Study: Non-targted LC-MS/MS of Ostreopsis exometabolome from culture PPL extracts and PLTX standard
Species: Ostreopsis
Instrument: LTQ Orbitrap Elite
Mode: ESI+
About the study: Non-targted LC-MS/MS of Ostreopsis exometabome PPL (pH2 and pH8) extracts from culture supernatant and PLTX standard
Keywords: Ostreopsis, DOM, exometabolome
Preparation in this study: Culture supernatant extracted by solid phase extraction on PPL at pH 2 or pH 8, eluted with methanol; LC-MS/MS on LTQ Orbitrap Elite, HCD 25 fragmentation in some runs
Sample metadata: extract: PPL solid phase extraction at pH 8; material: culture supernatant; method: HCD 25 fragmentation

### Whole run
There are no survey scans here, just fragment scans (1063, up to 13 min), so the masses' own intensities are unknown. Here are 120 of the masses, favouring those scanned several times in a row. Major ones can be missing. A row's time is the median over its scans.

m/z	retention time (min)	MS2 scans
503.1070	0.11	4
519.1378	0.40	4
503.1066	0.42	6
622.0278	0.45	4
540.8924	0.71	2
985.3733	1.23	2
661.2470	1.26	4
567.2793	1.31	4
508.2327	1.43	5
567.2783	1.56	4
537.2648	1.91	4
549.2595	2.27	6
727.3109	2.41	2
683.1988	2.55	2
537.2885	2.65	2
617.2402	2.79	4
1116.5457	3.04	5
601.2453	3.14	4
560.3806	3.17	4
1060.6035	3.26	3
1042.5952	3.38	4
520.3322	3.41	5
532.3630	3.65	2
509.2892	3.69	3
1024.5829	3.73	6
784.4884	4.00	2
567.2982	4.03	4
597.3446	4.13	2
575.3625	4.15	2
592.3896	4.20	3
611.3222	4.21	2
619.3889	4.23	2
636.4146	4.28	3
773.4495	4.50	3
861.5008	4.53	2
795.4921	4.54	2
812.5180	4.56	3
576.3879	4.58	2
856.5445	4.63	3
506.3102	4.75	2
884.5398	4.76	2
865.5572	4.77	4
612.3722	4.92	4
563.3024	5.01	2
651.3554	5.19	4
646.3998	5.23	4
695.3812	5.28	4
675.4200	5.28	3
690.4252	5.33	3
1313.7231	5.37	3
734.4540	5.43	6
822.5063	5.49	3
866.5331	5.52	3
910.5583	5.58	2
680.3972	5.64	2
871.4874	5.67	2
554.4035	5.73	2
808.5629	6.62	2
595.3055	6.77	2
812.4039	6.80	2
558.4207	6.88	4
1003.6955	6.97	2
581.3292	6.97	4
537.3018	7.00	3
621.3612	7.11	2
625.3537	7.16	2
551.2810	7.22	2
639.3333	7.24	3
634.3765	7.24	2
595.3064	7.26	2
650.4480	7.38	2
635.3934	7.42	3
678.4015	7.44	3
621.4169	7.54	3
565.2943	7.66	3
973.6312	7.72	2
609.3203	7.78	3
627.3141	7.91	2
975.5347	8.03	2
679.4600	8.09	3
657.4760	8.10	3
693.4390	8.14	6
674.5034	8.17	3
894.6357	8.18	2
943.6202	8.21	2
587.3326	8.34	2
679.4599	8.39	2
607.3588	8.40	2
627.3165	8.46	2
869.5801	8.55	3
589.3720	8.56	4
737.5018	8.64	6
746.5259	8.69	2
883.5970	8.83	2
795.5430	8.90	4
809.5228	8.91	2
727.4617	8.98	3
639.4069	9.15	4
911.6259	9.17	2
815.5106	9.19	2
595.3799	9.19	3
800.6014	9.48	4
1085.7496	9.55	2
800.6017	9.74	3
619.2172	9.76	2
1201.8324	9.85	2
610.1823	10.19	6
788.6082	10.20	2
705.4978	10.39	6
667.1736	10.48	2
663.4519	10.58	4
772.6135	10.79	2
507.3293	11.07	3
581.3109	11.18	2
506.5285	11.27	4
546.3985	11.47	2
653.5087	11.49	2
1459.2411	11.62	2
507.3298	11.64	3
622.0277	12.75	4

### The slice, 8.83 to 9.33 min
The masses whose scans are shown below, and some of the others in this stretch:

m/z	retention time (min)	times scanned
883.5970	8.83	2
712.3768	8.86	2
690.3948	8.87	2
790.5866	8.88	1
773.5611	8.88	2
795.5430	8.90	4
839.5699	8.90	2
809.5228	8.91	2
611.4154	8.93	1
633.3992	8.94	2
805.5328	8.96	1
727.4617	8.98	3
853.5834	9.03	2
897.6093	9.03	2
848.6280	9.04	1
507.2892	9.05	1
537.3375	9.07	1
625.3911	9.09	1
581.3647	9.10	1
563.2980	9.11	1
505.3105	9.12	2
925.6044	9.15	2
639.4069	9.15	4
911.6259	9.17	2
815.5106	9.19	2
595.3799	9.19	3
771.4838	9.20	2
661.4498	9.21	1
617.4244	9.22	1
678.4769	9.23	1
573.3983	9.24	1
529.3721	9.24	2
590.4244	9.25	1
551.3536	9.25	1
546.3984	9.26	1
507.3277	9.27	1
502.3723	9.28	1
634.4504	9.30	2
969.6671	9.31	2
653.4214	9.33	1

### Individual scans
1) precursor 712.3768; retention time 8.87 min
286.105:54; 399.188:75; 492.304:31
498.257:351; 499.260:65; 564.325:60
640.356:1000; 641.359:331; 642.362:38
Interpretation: C36H55N3NaO10+; most likely C36H55N3O10 as [M+Na]+. No structure assigned. A better scan would help confirm this. Estimated probability 0.77.
Assigned peaks:
  286.105 C14H17NNaO4+
  399.188 C20H28N2NaO5+

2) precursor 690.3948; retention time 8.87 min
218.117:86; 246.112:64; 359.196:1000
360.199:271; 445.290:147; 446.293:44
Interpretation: Appears at about the same time as scan 1, and the two masses fit one molecule, C36H55N3O10, as [M+Na]+ there and [M+H]+ here. So this ion is probably C36H56N3O10+.
Assigned peaks:
  218.117 C13H16NO2+
  246.112 C14H16NO3+
  359.196 C20H27N2O4+
  445.290 C22H41N2O7+

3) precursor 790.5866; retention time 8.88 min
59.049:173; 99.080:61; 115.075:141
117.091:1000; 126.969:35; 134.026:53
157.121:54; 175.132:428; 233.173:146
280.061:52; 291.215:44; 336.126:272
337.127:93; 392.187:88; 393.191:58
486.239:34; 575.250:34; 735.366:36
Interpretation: Likely CC(O)COC(C)COC(C)COC(C)COC(C)COC(C)COC(C)COC(C)COC(C)COC(C)COC(C)COC(C)COC(C)CO (C39H80O14, [M+NH4]+). Estimated probability 0.72. Class: Organooxygen compounds.
Assigned peaks:
  59.049 C3H7O+
  99.080 C6H11O+
  115.075 C6H11O2+
  117.091 C6H13O2+
  175.132 C9H19O3+
  233.173 C12H25O4+
  393.191 C21H29O7+
Structure candidates for C39H80O14 [M+NH4]+, most likely first:
  CC(O)COC(C)COC(C)COC(C)COC(C)COC(C)COC(C)COC(C)COC(C)COC(C)COC(C)COC(C)COC(C)CO 72%
  something else 28%

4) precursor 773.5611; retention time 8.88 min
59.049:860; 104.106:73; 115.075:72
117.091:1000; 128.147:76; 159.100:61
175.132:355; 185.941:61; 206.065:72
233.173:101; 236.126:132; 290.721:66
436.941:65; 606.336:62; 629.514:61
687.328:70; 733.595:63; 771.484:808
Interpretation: Elutes with scan 3, and the two masses fit one molecule, C39H80O14, as [M+NH4]+ there and [M+H]+ here. Likely CC(O)COC(C)COC(C)COC(C)COC(C)COC(C)COC(C)COC(C)COC(C)COC(C)COC(C)COC(C)COC(C)CO (C39H80O14, [M+H]+). Estimated probability 0.72. Class: Organooxygen compounds.
Assigned peaks:
  59.049 C3H7O+
  115.075 C6H11O2+
  117.091 C6H13O2+
  175.132 C9H19O3+
Structure candidates for C39H80O14 [M+H]+, most likely first:
  CC(O)COC(C)COC(C)COC(C)COC(C)COC(C)COC(C)COC(C)COC(C)COC(C)COC(C)COC(C)COC(C)CO 72%
  something else 28%

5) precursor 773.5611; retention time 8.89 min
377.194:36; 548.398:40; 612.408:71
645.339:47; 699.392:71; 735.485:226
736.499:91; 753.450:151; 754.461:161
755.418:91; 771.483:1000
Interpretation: Appears at about the same time as scan 3, and together they fit one molecule, C39H80O14, as [M+NH4]+ there and [M+H]+ here. So this ion is probably C39H81O14+.

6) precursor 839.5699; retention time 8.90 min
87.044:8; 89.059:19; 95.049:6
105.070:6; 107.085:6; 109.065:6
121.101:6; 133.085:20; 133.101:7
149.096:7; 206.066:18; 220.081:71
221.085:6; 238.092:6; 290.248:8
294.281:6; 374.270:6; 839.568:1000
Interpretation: By mass alone: 149.096 C10H13O+, 121.101 C9H13+, 109.065 C7H9O+, 107.085 C8H11+, 105.070 C8H9+, 89.059 C4H9O2+, 87.044 C4H7O2+. Possible markers: 89.059 (polyethylene glycol unit).

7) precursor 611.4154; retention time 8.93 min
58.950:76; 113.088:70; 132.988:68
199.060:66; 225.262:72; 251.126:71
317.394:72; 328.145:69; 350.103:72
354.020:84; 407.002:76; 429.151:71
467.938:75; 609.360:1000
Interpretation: Ion formula probably C34H59O9+. A better scan would help confirm this.

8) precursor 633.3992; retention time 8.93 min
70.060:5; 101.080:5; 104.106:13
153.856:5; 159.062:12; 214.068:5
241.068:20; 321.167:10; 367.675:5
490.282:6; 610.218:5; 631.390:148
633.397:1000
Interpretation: Ion formula probably C34H58NaO9+. This ion alone may not settle the call.

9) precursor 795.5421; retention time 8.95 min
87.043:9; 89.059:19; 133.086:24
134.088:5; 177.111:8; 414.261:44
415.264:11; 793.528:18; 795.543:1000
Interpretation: Elutes with scan 3, and the two masses fit one molecule, C39H80O14, as [M+NH4]+ there and [M+Na]+ here. [M+Na]+ of C39H80O14; best candidate, uncertain: CC(O)COC(C)COC(C)COC(C)COC(C)COC(C)COC(C)COC(C)COC(C)COC(C)COC(C)COC(C)COC(C)CO. This ion alone may not settle the call. Estimated probability 0.56.
Assigned peaks:
  87.043 C4H7O2+
  89.059 C4H9O2+
  177.111 C8H17O4+
  414.261 C22H38O7+•
  795.543 precursor

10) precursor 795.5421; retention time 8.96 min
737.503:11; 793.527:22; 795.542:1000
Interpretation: Appears at about the same time as scan 3, and the two masses fit one molecule, C39H80O14, as [M+NH4]+ there and [M+Na]+ here. That would make the ion C39H80NaO14+.

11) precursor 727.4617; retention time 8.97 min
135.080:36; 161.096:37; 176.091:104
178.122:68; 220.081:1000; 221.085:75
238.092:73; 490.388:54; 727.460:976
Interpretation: Ion formula probably C37H68NaO12+. This ion alone may not settle the call. Much of the strong signal is not assigned to this ion.

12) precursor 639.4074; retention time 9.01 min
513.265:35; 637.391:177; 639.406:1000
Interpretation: Ion formula probably C33H60NaO10+. A better scan would help confirm this.

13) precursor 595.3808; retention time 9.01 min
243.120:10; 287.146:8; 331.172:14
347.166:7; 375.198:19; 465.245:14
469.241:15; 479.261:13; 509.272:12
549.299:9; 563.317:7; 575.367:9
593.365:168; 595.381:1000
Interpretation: Ion formula probably C31H56NaO9+. A better scan would help confirm this.

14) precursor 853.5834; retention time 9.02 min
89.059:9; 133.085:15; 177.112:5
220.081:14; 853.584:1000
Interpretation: [M+Na]+ of C42H86O15; best candidate, uncertain: CC(O)COC(C)COC(C)COC(C)COC(C)COC(C)COC(C)COC(C)COC(C)COC(C)COC(C)COC(C)COC(C)COC(C)CO. Estimated probability 0.65. Class: Organooxygen compounds. This ion alone may not settle the call.
Assigned peaks:
  89.059 C4H9O2+
  177.112 C8H17O4+
  853.584 precursor

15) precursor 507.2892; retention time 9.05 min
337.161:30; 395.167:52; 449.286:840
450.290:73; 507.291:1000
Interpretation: [M+Na]+ of C26H44O8; best candidate, uncertain: CC(C)(C)CC(C)(C)c1ccc(OCCOCCOCCOCCOCCOCC(=O)O)cc1. Estimated probability 0.50. Class: Benzene and substituted derivatives.
Assigned peaks:
  395.167 C18H28NaO8+
  449.286 C24H42NaO6+ loss of C2H2O2
  507.291 precursor
Structure candidates for C26H44O8 [M+Na]+, most likely first:
  CC(C)(C)CC(C)(C)c1ccc(OCCOCCOCCOCCOCCOCC(=O)O)cc1 50%
  CCCCCC(C)(C)c1ccc(OCCOCCOCCOCCOCCOCC(=O)O)cc1 8%
  something else 42%

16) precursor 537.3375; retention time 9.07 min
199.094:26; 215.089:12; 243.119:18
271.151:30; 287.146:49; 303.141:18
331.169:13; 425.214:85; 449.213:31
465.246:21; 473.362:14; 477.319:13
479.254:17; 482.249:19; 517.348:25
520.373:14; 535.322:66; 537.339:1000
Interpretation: C28H50NaO8+; most likely C28H50O8 as [M+Na]+. No structure assigned. A better scan would help confirm this. Estimated probability 0.71.
Assigned peaks:
  199.094 C8H16NaO4+
  215.089 C8H16NaO5+
  243.119 C10H20NaO5+
  271.151 C12H24NaO5+
  287.146 C12H24NaO6+
  303.141 C12H24NaO7+
  425.214 C20H34NaO8+
  465.246 C23H38NaO8+ loss of C5H12
  537.339 precursor
Structure candidates for C28H50O8 [M+Na]+, most likely first:
  CC(C)(C)CC(C)(C)c1ccc(OCCOCCOCCOCCOCCOCCOCCO)cc1 34%
  something else 66%

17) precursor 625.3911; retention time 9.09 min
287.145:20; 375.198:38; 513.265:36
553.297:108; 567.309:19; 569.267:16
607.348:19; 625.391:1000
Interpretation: C32H58NaO10+; most likely C32H58O10 as [M+Na]+. No structure assigned. A better scan would help confirm this. Estimated probability 0.89.
Assigned peaks:
  287.145 C12H24NaO6+
  375.198 C16H32NaO8+
  513.265 C24H42NaO10+
  553.297 C27H46NaO10+ loss of C5H12
  625.391 precursor
Structure candidates for C32H58O10 [M+Na]+, most likely first:
  Igepal CA, CC(C)(C)CC(C)(C)c1ccc(OCCOCCOCCOCCOCCOCCOCCOCCOCCO)cc1 38%
  something else 62%

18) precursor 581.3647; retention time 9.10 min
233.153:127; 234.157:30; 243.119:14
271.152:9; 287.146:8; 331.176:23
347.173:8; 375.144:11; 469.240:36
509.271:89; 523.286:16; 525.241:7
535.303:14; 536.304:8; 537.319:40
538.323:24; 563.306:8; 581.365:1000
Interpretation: C30H54NaO9+; most likely C30H54O9 as [M+Na]+. No structure assigned. A better scan would help confirm this. Estimated probability 0.78.
Assigned peaks:
  233.153 C15H21O2+
  243.119 C10H20NaO5+
  271.152 C12H24NaO5+
  287.146 C12H24NaO6+
  331.176 C16H27O7+
  469.240 C22H38NaO9+
  509.271 C25H42NaO9+ loss of C5H12
  523.286 C26H44NaO9+ loss of C4H10
  581.365 precursor
Structure candidates for C30H54O9 [M+Na]+, most likely first:
  Anapoe-X-114, CC(C)(C)CC(C)(C)c1ccc(OCCOCCOCCOCCOCCOCCOCCOCCO)cc1 43%
  something else 57%

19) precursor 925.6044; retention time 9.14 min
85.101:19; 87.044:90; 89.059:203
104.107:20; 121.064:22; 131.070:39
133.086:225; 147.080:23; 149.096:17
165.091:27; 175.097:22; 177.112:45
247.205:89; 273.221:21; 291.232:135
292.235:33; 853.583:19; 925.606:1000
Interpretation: [M+H]+ of C47H88O17; best candidate, uncertain: CCCCCCCCCc1ccc(OCCOCCOCCOCCOCCOCCOCCOCCOCCOCCOCCOCCOCCOCCOCCOCCO)cc1. Estimated probability 0.57.
Assigned peaks:
  85.101 C6H13+
  87.044 C4H7O2+
  89.059 C4H9O2+
  121.064 C8H9O+
  131.070 C6H11O3+
  147.080 C10H11O+
  149.096 C10H13O+
  165.091 C10H13O2+
  175.097 C8H15O4+
  177.112 C8H17O4+
  247.205 C17H27O+
  273.221 C19H29O+
  291.232 C19H31O2+
  853.583 C44H85O15+ loss of C3H4O2
  925.606 precursor
Structure candidates for C47H88O17 [M+H]+, most likely first:
  CCCCCCCCCc1ccc(OCCOCCOCCOCCOCCOCCOCCOCCOCCOCCOCCOCCOCCOCCOCCOCCO)cc1 57%
  something else 43%

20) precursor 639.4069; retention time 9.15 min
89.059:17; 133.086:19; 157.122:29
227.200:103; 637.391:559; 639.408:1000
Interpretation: Ion formula C33H60NaO10+; adduct and structure open. A better scan would help confirm this.

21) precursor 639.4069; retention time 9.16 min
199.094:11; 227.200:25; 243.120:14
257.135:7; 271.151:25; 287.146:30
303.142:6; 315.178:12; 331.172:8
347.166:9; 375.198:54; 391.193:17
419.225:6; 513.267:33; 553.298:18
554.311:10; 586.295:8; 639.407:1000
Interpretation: C33H60NaO10+; most likely C33H60O10 as [M+Na]+. No structure assigned. Estimated probability 0.89. Class: Benzene and substituted derivatives. A better scan would help confirm this.
Assigned peaks:
  199.094 C8H16NaO4+
  227.200 C14H27O2+
  243.120 C10H20NaO5+
  257.135 C11H22NaO5+
  271.151 C12H24NaO5+
  287.146 C12H24NaO6+
  303.142 C12H24NaO7+
  315.178 C14H28NaO6+
  331.172 C14H28NaO7+
  347.166 C14H28NaO8+
  375.198 C16H32NaO8+
  391.193 C16H32NaO9+
  513.267 C24H42NaO10+
  553.298 C27H46NaO10+ loss of C6H14
  639.407 precursor
Structure candidates for C33H60O10 [M+Na]+, most likely first:
  COCCOCCOCCOCCOCCOCCOCCOCCOCCOc1ccc(C(C)(C)CC(C)(C)C)cc1 (in silico) 10%
  CC(C)(C)CC(C)(C)c1ccc(OCCOCCOCCOCCOCCOCCCOCCOCCOCCO)cc1 (in silico) 4%
  something else 86%

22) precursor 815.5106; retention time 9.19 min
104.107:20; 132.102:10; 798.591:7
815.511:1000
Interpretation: Ion formula probably C41H76NaO14+. This ion alone may not settle the call.

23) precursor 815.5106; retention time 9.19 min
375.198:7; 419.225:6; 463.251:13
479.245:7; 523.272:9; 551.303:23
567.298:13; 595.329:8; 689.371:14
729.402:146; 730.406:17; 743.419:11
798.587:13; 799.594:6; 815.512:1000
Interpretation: C41H76NaO14+; most likely C41H76O14 as [M+Na]+. No structure assigned. This ion alone may not settle the call. Estimated probability 0.75.
Assigned peaks:
  375.198 C16H32NaO8+
  479.245 C20H40NaO11+
  689.371 C32H58NaO14+
  729.402 C35H62NaO14+ loss of C6H14
  743.419 C36H64NaO14+ loss of C5H12
  815.512 precursor

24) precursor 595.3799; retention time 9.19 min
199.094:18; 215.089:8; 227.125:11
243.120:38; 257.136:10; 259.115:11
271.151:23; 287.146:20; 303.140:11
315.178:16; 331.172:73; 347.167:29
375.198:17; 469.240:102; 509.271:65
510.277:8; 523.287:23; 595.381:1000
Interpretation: C31H56NaO9+; most likely C31H56O9 as [M+Na]+. No structure assigned. Estimated probability 0.99.
Assigned peaks:
  199.094 C8H16NaO4+
  215.089 C8H16NaO5+
  227.125 C10H20NaO4+
  243.120 C10H20NaO5+
  257.136 C11H22NaO5+
  259.115 C10H20NaO6+
  271.151 C12H24NaO5+
  287.146 C12H24NaO6+
  303.140 C12H24NaO7+
  315.178 C14H28NaO6+
  331.172 C14H28NaO7+
  347.167 C14H28NaO8+
  375.198 C16H32NaO8+
  469.240 C22H38NaO9+
  509.271 C25H42NaO9+ loss of C6H14
  523.287 C26H44NaO9+ loss of C5H12
  595.381 precursor
Structure candidates for C31H56O9 [M+Na]+, most likely first:
  CCCCCCC(C)(C)c1ccc(OCCOCCOCCOCCOCCOCCOCCOCCO)cc1 24%
  CCC(C)(C)CC(C)(C)c1ccc(OCCOCCOCCOCCOCCOCCOCCOCCO)cc1 (in silico) 4%
  CCC(C)CCC(CC)c1ccc(OCCOCCOCCOCCOCCOCCOCCOCCO)cc1 3%
  something else 69%

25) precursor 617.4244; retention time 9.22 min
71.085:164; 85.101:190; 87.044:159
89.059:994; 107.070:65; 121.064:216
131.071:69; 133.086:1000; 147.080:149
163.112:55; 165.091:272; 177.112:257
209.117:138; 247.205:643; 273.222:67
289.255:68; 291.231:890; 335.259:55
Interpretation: Elutes with scan 21, and together they fit one molecule, C33H60O10, as [M+Na]+ there and [M+H]+ here. Level 3: C33H60O10 | [M+H]+ | Nonoxynol-9 or isomer | CCCCCCCCCc1ccc(OCCOCCOCCOCCOCCOCCOCCOCCOCCO)cc1.
Assigned peaks:
  121.064 C8H9O+
  147.080 C10H11O+
  165.091 C10H13O2+
  177.112 C8H17O4+
  209.117 C12H17O3+
  247.205 C17H27O+
  291.231 C19H31O2+
  335.259 C21H35O3+

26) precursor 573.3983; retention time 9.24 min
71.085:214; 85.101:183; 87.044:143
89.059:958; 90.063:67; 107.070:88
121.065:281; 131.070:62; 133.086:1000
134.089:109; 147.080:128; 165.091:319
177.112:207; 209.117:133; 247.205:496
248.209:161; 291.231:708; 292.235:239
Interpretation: Elutes with scan 24, and the two masses fit one molecule, C31H56O9, as [M+Na]+ there and [M+H]+ here. Tentatively CCCCCCCCCc1ccc(OCCOCCOCCOCCOCCOCCOCCOCCO)cc1 or a related isomer (C31H56O9, [M+H]+). Estimated probability 0.52. Class: Phenol ethers.
Assigned peaks:
  71.085 C5H11+
  85.101 C6H13+
  87.044 C4H7O2+
  107.070 C4H11O3+
  121.065 C8H9O+
  131.070 C6H11O3+
  147.080 C10H11O+
  165.091 C10H13O2+
  209.117 C12H17O3+
  247.205 C17H27O+
  291.231 C19H31O2+
Structure candidates for C31H56O9 [M+H]+, most likely first:
  CCCCCCCCCc1ccc(OCCOCCOCCOCCOCCOCCOCCOCCO)cc1 25%
  CCCCCCC(C)(C)c1ccc(OCCOCCOCCOCCOCCOCCOCCOCCO)cc1 6%
  CCC(C)CCC(CC)c1ccc(OCCOCCOCCOCCOCCOCCOCCOCCO)cc1 3%
  something else 66%

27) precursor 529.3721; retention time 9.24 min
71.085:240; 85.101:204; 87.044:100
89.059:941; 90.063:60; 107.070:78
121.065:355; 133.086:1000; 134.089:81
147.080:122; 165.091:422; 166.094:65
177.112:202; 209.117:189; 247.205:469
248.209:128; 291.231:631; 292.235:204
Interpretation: C29H53O8+; most likely C29H52O8 as [M+H]+. No structure assigned. Estimated probability 0.97.
Assigned peaks:
  71.085 C5H11+
  85.101 C6H13+
  87.044 C4H7O2+
  107.070 C4H11O3+
  121.065 C8H9O+
  147.080 C10H11O+
  165.091 C10H13O2+
  209.117 C12H17O3+
  247.205 C17H27O+
  291.231 C19H31O2+
Structure candidates for C29H52O8 [M+H]+, most likely first:
  CCCCCCCCCc1ccc(OCCOCCOCCOCCOCCOCCOCCO)cc1 22%
  CCCCCCC(C)(C)c1ccc(OCCOCCOCCOCCOCCOCCOCCO)cc1 15%
  something else 63%

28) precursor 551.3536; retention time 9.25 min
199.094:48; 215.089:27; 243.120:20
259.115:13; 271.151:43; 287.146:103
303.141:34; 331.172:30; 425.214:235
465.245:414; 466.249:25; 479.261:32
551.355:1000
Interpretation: Appears at about the same time as scan 27, and together they fit one molecule, C29H52O8, as [M+H]+ there and [M+Na]+ here. The ion is then C29H52NaO8+.
Assigned peaks:
  199.094 C8H16NaO4+
  215.089 C8H16NaO5+
  243.120 C10H20NaO5+
  271.151 C12H24NaO5+
  287.146 C12H24NaO6+
  303.141 C12H24NaO7+
  331.172 C14H28NaO7+
  425.214 C20H34NaO8+
  465.245 C23H38NaO8+ loss of C6H14
  479.261 C24H40NaO8+ loss of C5H12
  551.355 precursor

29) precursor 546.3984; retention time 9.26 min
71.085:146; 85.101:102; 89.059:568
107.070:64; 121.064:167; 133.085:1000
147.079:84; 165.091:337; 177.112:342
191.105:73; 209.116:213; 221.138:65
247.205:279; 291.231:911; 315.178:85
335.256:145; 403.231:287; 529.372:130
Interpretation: Comes out with scan 27, and the two masses fit one molecule, C29H52O8, as [M+H]+ there and [M+NH4]+ here. Tentatively CCCCCCCCCc1ccc(OCCOCCOCCOCCOCCOCCOCCO)cc1 or a related isomer (C29H52O8, [M+NH4]+). Estimated probability 0.52. Class: Benzene and substituted derivatives.
Assigned peaks:
  71.085 C5H11+
  85.101 C6H13+
  107.070 C4H11O3+
  121.064 C8H9O+
  165.091 C10H13O2+
  209.116 C12H17O3+
  247.205 C17H27O+
  291.231 C19H31O2+
  403.231 C20H35O8+
  529.372 C29H53O8+ loss of NH3
Structure candidates for C29H52O8 [M+NH4]+, most likely first:
  CCCCCCCCCc1ccc(OCCOCCOCCOCCOCCOCCOCCO)cc1 12%
  CCCCCCC(C)(C)c1ccc(OCCOCCOCCOCCOCCOCCOCCO)cc1 12%
  something else 76%

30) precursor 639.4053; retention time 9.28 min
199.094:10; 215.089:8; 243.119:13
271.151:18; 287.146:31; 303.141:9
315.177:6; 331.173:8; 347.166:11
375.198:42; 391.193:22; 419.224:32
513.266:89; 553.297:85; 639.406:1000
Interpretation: Elutes with scan 25, and the two masses fit one molecule, C33H60O10, as [M+H]+ there and [M+Na]+ here. That would make the ion C33H60NaO10+.
Assigned peaks:
  199.094 C8H16NaO4+
  215.089 C8H16NaO5+
  243.119 C10H20NaO5+
  271.151 C12H24NaO5+
  287.146 C12H24NaO6+
  303.141 C12H24NaO7+
  315.177 C14H28NaO6+
  331.173 C14H28NaO7+
  347.166 C14H28NaO8+
  375.198 C16H32NaO8+
  391.193 C16H32NaO9+
  419.224 C18H36NaO9+
  513.266 C24H42NaO10+
  553.297 C27H46NaO10+ loss of C6H14
  639.406 precursor

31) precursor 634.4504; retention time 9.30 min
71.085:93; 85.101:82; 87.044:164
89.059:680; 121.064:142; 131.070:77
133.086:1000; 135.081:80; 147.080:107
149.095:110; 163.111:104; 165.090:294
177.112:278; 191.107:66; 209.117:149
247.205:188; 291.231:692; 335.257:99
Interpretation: Comes out with scan 25, and the two masses fit one molecule, C33H60O10, as [M+H]+ there and [M+NH4]+ here. Level 2: Nonoxynol-9 | C33H60O10 | [M+NH4]+ | CCCCCCCCCc1ccc(OCCOCCOCCOCCOCCOCCOCCOCCOCCO)cc1.
Assigned peaks:
  71.085 C5H11+ (*CCCCC)
  85.101 C6H13+ (*CCCCCC)
  87.044 C4H7O2+
  89.059 C4H9O2+ (*CCOCCO)
  121.064 C8H9O+
  131.070 C6H11O3+
  135.081 C9H11O+
  147.080 C10H11O+
  149.095 C10H13O+
  163.111 C11H15O+
  165.090 C10H13O2+
  177.112 C8H17O4+ (*CCOCCOCCOCCO)
  191.107 C12H15O2+
  209.117 C12H17O3+
  247.205 C17H27O+ (*CCOc1ccc(CCCCCCCCC)cc1)
  291.231 C19H31O2+ (*CCOCCOc1ccc(CCCCCCCCC)cc1)
  335.257 C21H35O3+ (*CCOCCOCCOc1ccc(CCCCCCCCC)cc1)

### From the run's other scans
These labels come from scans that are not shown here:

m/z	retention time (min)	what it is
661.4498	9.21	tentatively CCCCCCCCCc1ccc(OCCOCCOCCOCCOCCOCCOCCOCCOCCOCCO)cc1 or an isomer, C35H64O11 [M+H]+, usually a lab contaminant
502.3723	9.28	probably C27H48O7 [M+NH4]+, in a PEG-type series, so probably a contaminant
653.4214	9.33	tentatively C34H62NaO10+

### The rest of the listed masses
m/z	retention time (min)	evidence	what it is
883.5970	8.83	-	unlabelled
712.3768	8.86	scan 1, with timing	probably [M+Na]+ of the molecule that gives 690.3948 (C36H55N3O10)
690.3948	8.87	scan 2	probably C36H55N3O10 [M+H]+
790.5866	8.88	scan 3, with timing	probably [M+NH4]+ of the molecule that gives 773.5611 (C39H80O14), usually a lab contaminant
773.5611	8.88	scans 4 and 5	likely CC(O)COC(C)COC(C)COC(C)COC(C)COC(C)COC(C)COC(C)COC(C)COC(C)COC(C)COC(C)COC(C)CO, C39H80O14 [M+H]+, usually a lab contaminant
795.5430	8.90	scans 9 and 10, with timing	probably [M+Na]+ of the molecule that gives 773.5611 (C39H80O14), usually a lab contaminant
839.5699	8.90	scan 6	unlabelled
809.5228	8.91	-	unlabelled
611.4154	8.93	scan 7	tentatively C34H59O9+
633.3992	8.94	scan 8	tentatively C34H58NaO9+
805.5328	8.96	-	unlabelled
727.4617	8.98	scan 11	tentatively C37H68NaO12+ (the spectrum may be mixed)
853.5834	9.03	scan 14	tentatively CC(O)COC(C)COC(C)COC(C)COC(C)COC(C)COC(C)COC(C)COC(C)COC(C)COC(C)COC(C)COC(C)COC(C)CO, C42H86O15 [M+Na]+, usually a lab contaminant
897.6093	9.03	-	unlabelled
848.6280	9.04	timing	probably [M+NH4]+ of the molecule that gives 853.5834 (C42H86O15), usually a lab contaminant
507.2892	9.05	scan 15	tentatively CC(C)(C)CC(C)(C)c1ccc(OCCOCCOCCOCCOCCOCC(=O)O)cc1, C26H44O8 [M+Na]+, usually a lab contaminant
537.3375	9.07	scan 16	probably C28H50O8 [M+Na]+
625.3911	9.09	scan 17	probably C32H58O10 [M+Na]+
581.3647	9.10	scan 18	probably C30H54O9 [M+Na]+
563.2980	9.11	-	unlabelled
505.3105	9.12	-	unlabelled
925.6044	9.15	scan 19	tentatively CCCCCCCCCc1ccc(OCCOCCOCCOCCOCCOCCOCCOCCOCCOCCOCCOCCOCCOCCOCCOCCO)cc1, C47H88O17 [M+H]+, usually a lab contaminant
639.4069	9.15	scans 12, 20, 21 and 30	probably C33H60O10 [M+Na]+
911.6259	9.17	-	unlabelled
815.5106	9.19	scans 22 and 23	probably C41H76O14 [M+Na]+
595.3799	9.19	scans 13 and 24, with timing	probably [M+Na]+ of the molecule that gives 573.3983 (tentatively CCCCCCCCCc1ccc(OCCOCCOCCOCCOCCOCCOCCOCCO)cc1 or an isomer), usually a lab contaminant
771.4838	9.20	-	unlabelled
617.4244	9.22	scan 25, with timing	probably [M+H]+ of the molecule that gives 634.4504 (putatively Nonoxynol-9), usually a lab contaminant
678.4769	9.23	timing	probably [M+NH4]+ of the molecule that gives 661.4498 (C35H64O11), usually a lab contaminant
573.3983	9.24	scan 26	tentatively CCCCCCCCCc1ccc(OCCOCCOCCOCCOCCOCCOCCOCCO)cc1 or an isomer, C31H56O9 [M+H]+, usually a lab contaminant
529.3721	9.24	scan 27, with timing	probably [M+H]+ of the molecule that gives 546.3984 (tentatively CCCCCCCCCc1ccc(OCCOCCOCCOCCOCCOCCOCCO)cc1 or an isomer), usually a lab contaminant
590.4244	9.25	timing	probably [M+NH4]+ of the molecule that gives 573.3983 (tentatively CCCCCCCCCc1ccc(OCCOCCOCCOCCOCCOCCOCCOCCO)cc1 or an isomer), usually a lab contaminant
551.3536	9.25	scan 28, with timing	probably [M+Na]+ of the molecule that gives 546.3984 (tentatively CCCCCCCCCc1ccc(OCCOCCOCCOCCOCCOCCOCCO)cc1 or an isomer), usually a lab contaminant
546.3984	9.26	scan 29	tentatively CCCCCCCCCc1ccc(OCCOCCOCCOCCOCCOCCOCCO)cc1 or an isomer, C29H52O8 [M+NH4]+, usually a lab contaminant
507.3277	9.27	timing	probably [M+Na]+ of the molecule that gives 502.3723 (C27H48O7), in a PEG-type series, so probably a contaminant
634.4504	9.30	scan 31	putatively Nonoxynol-9, C33H60O10 [M+NH4]+, usually a lab contaminant
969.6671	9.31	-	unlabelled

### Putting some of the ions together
- At 8.87 min, 2 masses probably come from one molecule, C36H55N3O10: 690.3948 [M+H]+ and 712.3768 [M+Na]+.
- At 8.88 min, 3 masses probably come from one molecule, likely CC(O)COC(C)COC(C)COC(C)COC(C)COC(C)COC(C)COC(C)COC(C)COC(C)COC(C)COC(C)COC(C)CO (C39H80O14), usually a lab contaminant: 773.5611 [M+H]+, 795.5430 [M+Na]+ and 790.5866 [M+NH4]+.
- At 9.03 min, 2 masses probably come from one molecule, tentatively CC(O)COC(C)COC(C)COC(C)COC(C)COC(C)COC(C)COC(C)COC(C)COC(C)COC(C)COC(C)COC(C)COC(C)CO (C42H86O15), usually a lab contaminant: 853.5834 [M+Na]+ and 848.6280 [M+NH4]+.
- At 9.21 min, 2 masses probably come from one molecule, tentatively CCCCCCCCCc1ccc(OCCOCCOCCOCCOCCOCCOCCOCCOCCOCCO)cc1 or an isomer (C35H64O11), usually a lab contaminant: 661.4498 [M+H]+ and 678.4769 [M+NH4]+.
- At 9.24 min, 3 masses probably come from one molecule, tentatively CCCCCCCCCc1ccc(OCCOCCOCCOCCOCCOCCOCCOCCO)cc1 or an isomer (C31H56O9), usually a lab contaminant: 573.3983 [M+H]+, 595.3799 [M+Na]+ and 590.4244 [M+NH4]+.
- At 9.26 min, 3 masses probably come from one molecule, tentatively CCCCCCCCCc1ccc(OCCOCCOCCOCCOCCOCCOCCO)cc1 or an isomer (C29H52O8), usually a lab contaminant: 546.3984 [M+NH4]+, 529.3721 [M+H]+ and 551.3536 [M+Na]+.
- At 9.28 min, 2 masses probably come from one molecule, C27H48O7, in a PEG-type series, so probably a contaminant: 502.3723 [M+NH4]+ and 507.3277 [M+Na]+.
- At 9.30 min, 2 masses probably come from one molecule, putatively Nonoxynol-9 (C33H60O10), usually a lab contaminant: 634.4504 [M+NH4]+ and 617.4244 [M+H]+.